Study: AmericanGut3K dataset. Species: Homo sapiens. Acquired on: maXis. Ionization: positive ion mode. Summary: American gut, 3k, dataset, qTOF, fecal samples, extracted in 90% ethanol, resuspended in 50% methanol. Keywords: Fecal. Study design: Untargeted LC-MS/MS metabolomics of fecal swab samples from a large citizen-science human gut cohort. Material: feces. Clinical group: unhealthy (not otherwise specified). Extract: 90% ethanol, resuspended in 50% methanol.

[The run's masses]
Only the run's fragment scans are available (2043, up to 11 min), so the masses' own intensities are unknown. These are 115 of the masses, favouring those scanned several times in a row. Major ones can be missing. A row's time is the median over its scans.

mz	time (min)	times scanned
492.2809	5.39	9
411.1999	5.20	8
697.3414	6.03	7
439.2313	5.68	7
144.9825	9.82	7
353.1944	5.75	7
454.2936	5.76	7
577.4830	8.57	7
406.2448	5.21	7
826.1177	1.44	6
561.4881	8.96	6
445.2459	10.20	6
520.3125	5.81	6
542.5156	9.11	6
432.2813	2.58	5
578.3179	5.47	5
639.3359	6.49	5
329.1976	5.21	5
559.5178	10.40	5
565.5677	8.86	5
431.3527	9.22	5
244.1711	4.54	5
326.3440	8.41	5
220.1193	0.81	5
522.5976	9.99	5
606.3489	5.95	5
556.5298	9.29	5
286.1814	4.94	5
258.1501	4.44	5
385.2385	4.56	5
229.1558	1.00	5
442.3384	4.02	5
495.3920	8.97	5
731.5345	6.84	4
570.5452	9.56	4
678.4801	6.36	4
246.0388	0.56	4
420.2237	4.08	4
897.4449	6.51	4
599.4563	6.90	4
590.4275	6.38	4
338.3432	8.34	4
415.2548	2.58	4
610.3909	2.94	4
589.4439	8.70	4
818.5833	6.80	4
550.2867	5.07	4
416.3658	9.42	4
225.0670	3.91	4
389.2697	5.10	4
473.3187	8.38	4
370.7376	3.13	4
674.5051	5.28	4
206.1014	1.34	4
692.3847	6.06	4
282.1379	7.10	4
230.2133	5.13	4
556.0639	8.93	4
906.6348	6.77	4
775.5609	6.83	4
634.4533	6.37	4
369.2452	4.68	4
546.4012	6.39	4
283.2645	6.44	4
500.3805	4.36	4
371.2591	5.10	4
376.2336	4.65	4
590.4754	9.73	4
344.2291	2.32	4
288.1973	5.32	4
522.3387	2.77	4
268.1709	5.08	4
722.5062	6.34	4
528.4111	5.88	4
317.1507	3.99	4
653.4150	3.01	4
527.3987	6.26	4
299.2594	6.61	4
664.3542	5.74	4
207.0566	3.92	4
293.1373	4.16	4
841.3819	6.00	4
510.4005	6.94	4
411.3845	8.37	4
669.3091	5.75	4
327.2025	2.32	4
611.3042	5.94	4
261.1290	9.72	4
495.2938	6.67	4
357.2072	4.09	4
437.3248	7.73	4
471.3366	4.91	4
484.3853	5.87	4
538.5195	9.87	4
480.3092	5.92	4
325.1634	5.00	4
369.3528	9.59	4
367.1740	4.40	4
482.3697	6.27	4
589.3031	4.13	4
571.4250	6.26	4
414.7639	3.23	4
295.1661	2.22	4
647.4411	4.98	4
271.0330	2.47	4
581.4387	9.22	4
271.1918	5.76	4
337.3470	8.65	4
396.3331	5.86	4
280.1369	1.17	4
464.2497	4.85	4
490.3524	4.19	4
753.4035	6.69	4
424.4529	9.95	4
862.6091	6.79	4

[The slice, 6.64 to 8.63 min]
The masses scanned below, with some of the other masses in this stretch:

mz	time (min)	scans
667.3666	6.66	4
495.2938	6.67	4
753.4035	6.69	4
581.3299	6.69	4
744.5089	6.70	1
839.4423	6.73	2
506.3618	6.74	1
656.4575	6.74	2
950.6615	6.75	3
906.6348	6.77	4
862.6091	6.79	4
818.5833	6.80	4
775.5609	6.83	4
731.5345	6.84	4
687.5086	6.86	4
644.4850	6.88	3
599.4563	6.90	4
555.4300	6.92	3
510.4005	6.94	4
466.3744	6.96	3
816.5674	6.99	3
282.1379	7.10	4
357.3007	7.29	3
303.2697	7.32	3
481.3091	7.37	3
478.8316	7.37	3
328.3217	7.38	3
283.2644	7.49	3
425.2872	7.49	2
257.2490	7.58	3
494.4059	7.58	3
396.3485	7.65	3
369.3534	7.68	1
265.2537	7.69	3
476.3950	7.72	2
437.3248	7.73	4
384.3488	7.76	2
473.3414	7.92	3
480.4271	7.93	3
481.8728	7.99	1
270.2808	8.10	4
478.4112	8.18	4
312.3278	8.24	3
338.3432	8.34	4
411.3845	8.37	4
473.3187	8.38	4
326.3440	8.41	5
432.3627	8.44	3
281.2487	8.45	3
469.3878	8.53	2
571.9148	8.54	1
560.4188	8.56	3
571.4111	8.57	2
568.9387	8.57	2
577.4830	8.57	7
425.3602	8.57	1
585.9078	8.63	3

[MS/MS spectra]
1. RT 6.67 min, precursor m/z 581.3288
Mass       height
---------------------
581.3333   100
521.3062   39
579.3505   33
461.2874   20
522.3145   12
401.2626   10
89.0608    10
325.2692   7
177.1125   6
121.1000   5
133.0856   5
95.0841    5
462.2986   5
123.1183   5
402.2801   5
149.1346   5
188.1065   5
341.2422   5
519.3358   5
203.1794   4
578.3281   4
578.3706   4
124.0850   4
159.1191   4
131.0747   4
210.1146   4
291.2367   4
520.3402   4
Losses from the precursor: C2H4O2 to 521.3062, C6H12O6 to 401.2626. Best ion formula, uncertain: C29H50NaO10+.

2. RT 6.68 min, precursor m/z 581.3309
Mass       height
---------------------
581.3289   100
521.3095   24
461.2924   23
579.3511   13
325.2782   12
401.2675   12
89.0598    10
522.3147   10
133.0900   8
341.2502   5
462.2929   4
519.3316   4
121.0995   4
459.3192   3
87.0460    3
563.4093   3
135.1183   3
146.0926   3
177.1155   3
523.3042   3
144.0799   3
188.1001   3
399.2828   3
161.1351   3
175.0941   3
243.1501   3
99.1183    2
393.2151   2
Losses from the precursor: C2H4O2 to 521.3095, C6H12O6 to 401.2675. Fragment formulas: 521.3095 C27H46NaO8+, 401.2675 C23H38NaO4+, 325.2782 C20H37O3+, 89.0598 C4H9O2+. Best ion formula, uncertain: C29H50NaO10+. Confidence 0.57.

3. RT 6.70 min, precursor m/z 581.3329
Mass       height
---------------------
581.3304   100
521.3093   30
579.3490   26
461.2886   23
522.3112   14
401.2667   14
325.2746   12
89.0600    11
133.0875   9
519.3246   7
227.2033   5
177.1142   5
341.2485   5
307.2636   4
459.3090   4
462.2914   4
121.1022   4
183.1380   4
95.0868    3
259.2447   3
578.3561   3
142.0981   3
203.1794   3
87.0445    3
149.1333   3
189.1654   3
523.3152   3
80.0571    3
Losses from the precursor: C6H12O6 to 401.2667. Best ion formula, uncertain: C29H50NaO10+. Confidence 0.57.

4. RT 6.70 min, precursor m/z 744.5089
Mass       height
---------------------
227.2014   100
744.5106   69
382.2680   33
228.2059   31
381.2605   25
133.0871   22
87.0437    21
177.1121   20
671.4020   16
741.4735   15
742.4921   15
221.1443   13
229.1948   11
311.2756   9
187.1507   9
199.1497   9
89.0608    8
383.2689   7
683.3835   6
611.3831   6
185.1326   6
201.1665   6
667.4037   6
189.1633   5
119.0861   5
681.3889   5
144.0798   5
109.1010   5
[M+NH4]+ of C36H70O14; a weak lead is CCCCCCCCCCCC(=O)OCCOCCOCCOCCOCCOCCOCCOCCOCCOCCOCCOC(C)=O or something close to it. Confidence 0.62. Class: Fatty Acyls. A better scan would help confirm this.

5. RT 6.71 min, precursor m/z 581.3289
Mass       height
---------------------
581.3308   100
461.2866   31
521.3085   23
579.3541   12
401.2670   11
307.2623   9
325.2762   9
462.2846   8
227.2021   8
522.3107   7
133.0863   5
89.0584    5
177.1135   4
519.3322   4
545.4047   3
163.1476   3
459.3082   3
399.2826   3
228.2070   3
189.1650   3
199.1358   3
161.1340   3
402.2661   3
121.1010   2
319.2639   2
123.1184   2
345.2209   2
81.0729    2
Losses from the precursor: C2H4O2 to 521.3085, C6H12O6 to 401.2670. Best ion formula, uncertain: C29H50NaO10+. Confidence 0.57.

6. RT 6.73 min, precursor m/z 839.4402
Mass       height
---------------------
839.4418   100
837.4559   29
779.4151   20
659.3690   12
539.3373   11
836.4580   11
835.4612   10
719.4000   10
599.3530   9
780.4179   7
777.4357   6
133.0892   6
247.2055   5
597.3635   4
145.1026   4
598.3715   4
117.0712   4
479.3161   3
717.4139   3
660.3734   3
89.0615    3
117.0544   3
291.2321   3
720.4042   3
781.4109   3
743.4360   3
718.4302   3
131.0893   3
Best ion formula, uncertain: C41H68NaO16+. A better scan would help confirm this.

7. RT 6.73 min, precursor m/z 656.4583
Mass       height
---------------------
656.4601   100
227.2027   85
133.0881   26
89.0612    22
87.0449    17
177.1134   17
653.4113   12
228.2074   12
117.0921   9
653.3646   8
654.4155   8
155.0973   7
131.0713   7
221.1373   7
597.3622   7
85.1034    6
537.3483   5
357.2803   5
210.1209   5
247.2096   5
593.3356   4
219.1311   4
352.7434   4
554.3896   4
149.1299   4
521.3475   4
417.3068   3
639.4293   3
[M+NH4]+ of C32H62O12; probably CCCCCCCCCCCC(=O)OCCOCCOCCOCCOCCOCCOCCOCCOCCOC(C)=O or a near isomer. Confidence 0.75. Class: Fatty Acyls. A better scan would help confirm this.

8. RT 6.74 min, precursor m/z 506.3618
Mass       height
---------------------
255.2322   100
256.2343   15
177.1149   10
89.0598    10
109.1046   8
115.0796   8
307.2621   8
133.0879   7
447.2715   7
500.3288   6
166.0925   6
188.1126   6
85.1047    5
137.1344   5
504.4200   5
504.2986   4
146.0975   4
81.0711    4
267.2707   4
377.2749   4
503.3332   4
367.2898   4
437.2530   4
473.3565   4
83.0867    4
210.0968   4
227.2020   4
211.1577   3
Best ion formula, uncertain: C26H53NO6P+. This ion alone may not settle the call. Confidence 0.54.

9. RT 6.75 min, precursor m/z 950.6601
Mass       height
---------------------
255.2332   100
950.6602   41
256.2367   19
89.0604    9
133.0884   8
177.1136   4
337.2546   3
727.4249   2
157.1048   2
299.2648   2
[M+NH4]+ of C46H92O18; probably CCCCCCCCCCCCCC(=O)OCCOCCOCCOCCOCCOCCOCCOCCOCCOCCOCCOCCOCCOCCOCCOCCO or a near isomer. Confidence 0.72. Class: Fatty Acyls.

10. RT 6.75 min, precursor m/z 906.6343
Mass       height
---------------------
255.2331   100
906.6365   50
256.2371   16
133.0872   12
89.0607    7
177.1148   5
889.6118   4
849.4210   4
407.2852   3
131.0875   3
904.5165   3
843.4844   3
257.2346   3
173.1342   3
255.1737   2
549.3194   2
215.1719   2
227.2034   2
[M+NH4]+ of C44H88O17; probably CCCCCCCCCCCCCC(=O)OCCOCCOCCOCCOCCOCCOCCOCCOCCOCCOCCOCCOCCOCCOCCO or a near isomer. Confidence 0.75. Class: Fatty Acyls.

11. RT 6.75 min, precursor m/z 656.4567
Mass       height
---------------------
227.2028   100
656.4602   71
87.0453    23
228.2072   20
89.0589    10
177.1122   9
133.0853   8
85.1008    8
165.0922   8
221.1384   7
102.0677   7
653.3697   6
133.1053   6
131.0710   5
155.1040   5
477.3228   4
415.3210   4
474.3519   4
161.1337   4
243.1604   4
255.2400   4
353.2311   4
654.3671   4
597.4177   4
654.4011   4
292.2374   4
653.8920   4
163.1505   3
[M+NH4]+ of C32H62O12; probably CCCCCCCCCCCC(=O)OCCOCCOCCOCCOCCOCCOCCOCCOCCOC(C)=O or a near isomer. Confidence 0.73. Class: Fatty Acyls. A better scan would help confirm this.

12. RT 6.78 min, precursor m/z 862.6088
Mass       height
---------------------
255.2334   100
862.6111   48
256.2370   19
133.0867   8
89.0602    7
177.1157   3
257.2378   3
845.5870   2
[M+NH4]+ of C42H84O16; probably CCCCCCCCCCCCCC(=O)OCCOCCOCCOCCOCCOCCOCCOCCOCCOCCOCCOCCOCCOCCO or a near isomer. Confidence 0.78. Class: Fatty Acyls.

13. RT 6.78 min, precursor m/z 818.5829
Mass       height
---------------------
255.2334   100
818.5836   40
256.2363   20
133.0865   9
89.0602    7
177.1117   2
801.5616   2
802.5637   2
Peaks explained: 255.2334 C16H31O2+, 89.0602 C4H9O2+. [M+NH4]+ of C40H80O15; probably CCCCCCCCCCCCCC(=O)OCCOCCOCCOCCOCCOCCOCCOCCOCCOCCOCCOCCOCCO or a near isomer. Confidence 0.78.

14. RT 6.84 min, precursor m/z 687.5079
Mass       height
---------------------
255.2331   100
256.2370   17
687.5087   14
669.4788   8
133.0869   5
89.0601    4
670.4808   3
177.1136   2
Best ion formula, uncertain: C35H73O12+. The selected precursor is its M+2 isotope peak. Confidence 0.59.

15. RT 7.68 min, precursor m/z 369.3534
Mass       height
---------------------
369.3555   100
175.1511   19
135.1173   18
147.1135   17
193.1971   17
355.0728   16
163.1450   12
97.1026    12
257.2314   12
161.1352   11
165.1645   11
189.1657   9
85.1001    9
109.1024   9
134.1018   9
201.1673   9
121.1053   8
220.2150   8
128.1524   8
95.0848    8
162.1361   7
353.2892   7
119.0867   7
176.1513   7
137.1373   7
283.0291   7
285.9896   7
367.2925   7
Best ion formula, uncertain: C27H45+.

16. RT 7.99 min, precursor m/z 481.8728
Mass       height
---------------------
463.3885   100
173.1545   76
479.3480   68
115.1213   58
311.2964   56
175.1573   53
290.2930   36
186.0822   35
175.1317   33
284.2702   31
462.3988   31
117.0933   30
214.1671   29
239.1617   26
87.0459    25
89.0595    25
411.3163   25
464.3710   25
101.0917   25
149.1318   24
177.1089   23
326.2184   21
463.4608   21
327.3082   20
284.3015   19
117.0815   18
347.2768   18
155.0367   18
Low-mass fragments fit 89.0595 C4H9O2+, 87.0459 C4H7O2+. Often a marker: 89.0595 (polyethylene glycol unit); isomers are possible.

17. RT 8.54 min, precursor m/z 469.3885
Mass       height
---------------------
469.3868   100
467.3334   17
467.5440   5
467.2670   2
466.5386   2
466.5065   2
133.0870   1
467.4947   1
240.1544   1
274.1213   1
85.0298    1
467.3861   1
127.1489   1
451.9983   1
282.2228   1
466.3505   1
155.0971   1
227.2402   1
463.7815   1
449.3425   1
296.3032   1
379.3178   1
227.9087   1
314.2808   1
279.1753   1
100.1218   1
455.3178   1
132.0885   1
Best ion formula, uncertain: C26H54NaO5+. This ion alone may not settle the call.

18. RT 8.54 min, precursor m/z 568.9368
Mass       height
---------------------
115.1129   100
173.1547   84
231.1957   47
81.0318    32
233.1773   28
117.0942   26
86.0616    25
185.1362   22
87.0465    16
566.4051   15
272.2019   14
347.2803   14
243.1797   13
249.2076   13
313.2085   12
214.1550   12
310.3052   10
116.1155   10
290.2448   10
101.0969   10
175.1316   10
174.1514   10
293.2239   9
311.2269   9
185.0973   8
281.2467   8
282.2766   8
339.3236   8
Low-mass fragments fit 174.1514 C9H20NO2+, 86.0616 C4H8NO+.

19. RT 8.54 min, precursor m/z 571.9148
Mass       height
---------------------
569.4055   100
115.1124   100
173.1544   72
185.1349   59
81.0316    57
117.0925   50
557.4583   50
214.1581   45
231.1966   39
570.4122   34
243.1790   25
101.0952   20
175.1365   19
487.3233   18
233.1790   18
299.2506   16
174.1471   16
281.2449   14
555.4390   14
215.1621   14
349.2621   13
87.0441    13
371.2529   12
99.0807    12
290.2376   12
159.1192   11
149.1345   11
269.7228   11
Low-mass fragments fit 149.1345 C11H17+, 117.0925 C6H13O2+, 87.0441 C4H7O2+.

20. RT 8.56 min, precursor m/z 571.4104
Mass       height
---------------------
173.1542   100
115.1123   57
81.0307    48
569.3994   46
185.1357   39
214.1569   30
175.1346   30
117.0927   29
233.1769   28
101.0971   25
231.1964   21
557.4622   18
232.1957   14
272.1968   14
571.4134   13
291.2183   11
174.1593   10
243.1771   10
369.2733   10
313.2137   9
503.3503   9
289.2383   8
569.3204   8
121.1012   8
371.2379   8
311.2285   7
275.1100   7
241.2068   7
Low-mass fragments fit 117.0927 C6H13O2+. Formula candidates: C29H55N4O7+ 0.08.

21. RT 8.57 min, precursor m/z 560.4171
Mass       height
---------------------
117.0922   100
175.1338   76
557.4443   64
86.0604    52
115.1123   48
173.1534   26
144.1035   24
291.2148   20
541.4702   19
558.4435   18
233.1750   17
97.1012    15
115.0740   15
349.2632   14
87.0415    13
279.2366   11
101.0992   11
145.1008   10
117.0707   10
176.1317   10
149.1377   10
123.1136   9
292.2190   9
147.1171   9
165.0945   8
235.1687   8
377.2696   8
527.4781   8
Low-mass fragments fit 117.0707 C9H9+, 97.1012 C7H13+, 86.0604 C4H8NO+.

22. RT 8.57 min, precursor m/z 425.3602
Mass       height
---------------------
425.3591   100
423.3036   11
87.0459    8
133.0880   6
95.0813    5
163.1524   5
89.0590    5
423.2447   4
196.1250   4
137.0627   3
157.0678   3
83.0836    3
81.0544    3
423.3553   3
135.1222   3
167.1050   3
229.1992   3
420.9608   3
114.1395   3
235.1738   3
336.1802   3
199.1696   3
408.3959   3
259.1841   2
Low-mass fragments fit 89.0590 C4H9O2+, 87.0459 C4H7O2+. Often a marker: 89.0590 (polyethylene glycol unit); isomers are possible.

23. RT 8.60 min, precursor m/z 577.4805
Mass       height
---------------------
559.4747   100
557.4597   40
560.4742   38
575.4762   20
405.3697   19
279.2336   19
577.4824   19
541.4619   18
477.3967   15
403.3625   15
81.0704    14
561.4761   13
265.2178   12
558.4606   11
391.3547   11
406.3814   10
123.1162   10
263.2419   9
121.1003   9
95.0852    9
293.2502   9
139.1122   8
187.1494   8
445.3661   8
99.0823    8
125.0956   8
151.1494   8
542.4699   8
Losses from the precursor: H2O to 559.4747, 2 H2O to 541.4619. Best ion formula, uncertain: C36H65O5+. A better scan would help confirm this. Confidence 0.85.

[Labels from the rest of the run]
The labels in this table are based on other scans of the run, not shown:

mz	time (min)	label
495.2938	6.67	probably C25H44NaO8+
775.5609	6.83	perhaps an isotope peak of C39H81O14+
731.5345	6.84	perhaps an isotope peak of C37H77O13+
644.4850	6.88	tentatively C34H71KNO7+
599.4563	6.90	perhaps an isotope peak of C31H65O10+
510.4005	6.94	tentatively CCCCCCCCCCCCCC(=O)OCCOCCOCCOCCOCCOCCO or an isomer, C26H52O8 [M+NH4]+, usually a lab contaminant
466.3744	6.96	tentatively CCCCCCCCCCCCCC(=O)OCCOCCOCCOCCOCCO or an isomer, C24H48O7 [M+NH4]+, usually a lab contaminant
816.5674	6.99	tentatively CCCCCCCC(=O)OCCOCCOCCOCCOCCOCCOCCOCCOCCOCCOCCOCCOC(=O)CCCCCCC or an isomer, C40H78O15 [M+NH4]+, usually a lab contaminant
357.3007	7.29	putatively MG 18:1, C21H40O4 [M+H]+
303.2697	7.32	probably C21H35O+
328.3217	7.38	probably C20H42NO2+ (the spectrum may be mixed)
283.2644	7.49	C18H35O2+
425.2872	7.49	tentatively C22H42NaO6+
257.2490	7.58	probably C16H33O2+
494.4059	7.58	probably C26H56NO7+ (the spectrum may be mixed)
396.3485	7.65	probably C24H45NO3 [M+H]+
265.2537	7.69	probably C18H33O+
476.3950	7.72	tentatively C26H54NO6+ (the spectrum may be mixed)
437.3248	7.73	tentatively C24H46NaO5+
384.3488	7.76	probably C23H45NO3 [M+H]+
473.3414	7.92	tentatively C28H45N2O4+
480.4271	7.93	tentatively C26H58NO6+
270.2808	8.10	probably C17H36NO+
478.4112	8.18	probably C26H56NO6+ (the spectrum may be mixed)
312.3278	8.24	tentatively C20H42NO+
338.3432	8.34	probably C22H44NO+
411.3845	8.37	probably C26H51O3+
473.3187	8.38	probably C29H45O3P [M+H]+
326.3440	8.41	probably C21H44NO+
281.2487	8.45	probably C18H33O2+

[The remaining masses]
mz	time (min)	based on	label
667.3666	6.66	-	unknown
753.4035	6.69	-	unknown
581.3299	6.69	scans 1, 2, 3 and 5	tentatively C29H50NaO10+
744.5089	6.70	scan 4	tentatively CCCCCCCCCCCC(=O)OCCOCCOCCOCCOCCOCCOCCOCCOCCOCCOCCOC(C)=O or an isomer, C36H70O14 [M+NH4]+, usually a lab contaminant
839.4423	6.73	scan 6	tentatively C41H68NaO16+
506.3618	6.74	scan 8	tentatively C26H53NO6P+
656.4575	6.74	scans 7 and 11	likely CCCCCCCCCCCC(=O)OCCOCCOCCOCCOCCOCCOCCOCCOCCOC(C)=O or an isomer, C32H62O12 [M+NH4]+, usually a lab contaminant
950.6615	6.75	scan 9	likely CCCCCCCCCCCCCC(=O)OCCOCCOCCOCCOCCOCCOCCOCCOCCOCCOCCOCCOCCOCCOCCOCCO or an isomer, C46H92O18 [M+NH4]+, usually a lab contaminant
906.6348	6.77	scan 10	likely CCCCCCCCCCCCCC(=O)OCCOCCOCCOCCOCCOCCOCCOCCOCCOCCOCCOCCOCCOCCOCCO or an isomer, C44H88O17 [M+NH4]+, usually a lab contaminant
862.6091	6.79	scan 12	likely CCCCCCCCCCCCCC(=O)OCCOCCOCCOCCOCCOCCOCCOCCOCCOCCOCCOCCOCCOCCO or an isomer, C42H84O16 [M+NH4]+, usually a lab contaminant
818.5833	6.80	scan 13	likely CCCCCCCCCCCCCC(=O)OCCOCCOCCOCCOCCOCCOCCOCCOCCOCCOCCOCCOCCO or an isomer, C40H80O15 [M+NH4]+, usually a lab contaminant
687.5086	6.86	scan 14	perhaps an isotope peak of C35H73O12+
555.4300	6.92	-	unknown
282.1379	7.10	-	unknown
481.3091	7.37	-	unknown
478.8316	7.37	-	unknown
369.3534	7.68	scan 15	tentatively C27H45+
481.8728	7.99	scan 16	unknown
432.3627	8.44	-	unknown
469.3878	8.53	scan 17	tentatively C26H54NaO5+
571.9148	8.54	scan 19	unknown
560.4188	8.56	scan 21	unknown
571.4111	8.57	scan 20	unknown
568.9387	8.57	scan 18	unknown
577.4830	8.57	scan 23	tentatively C36H65O5+
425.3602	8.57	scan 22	unknown
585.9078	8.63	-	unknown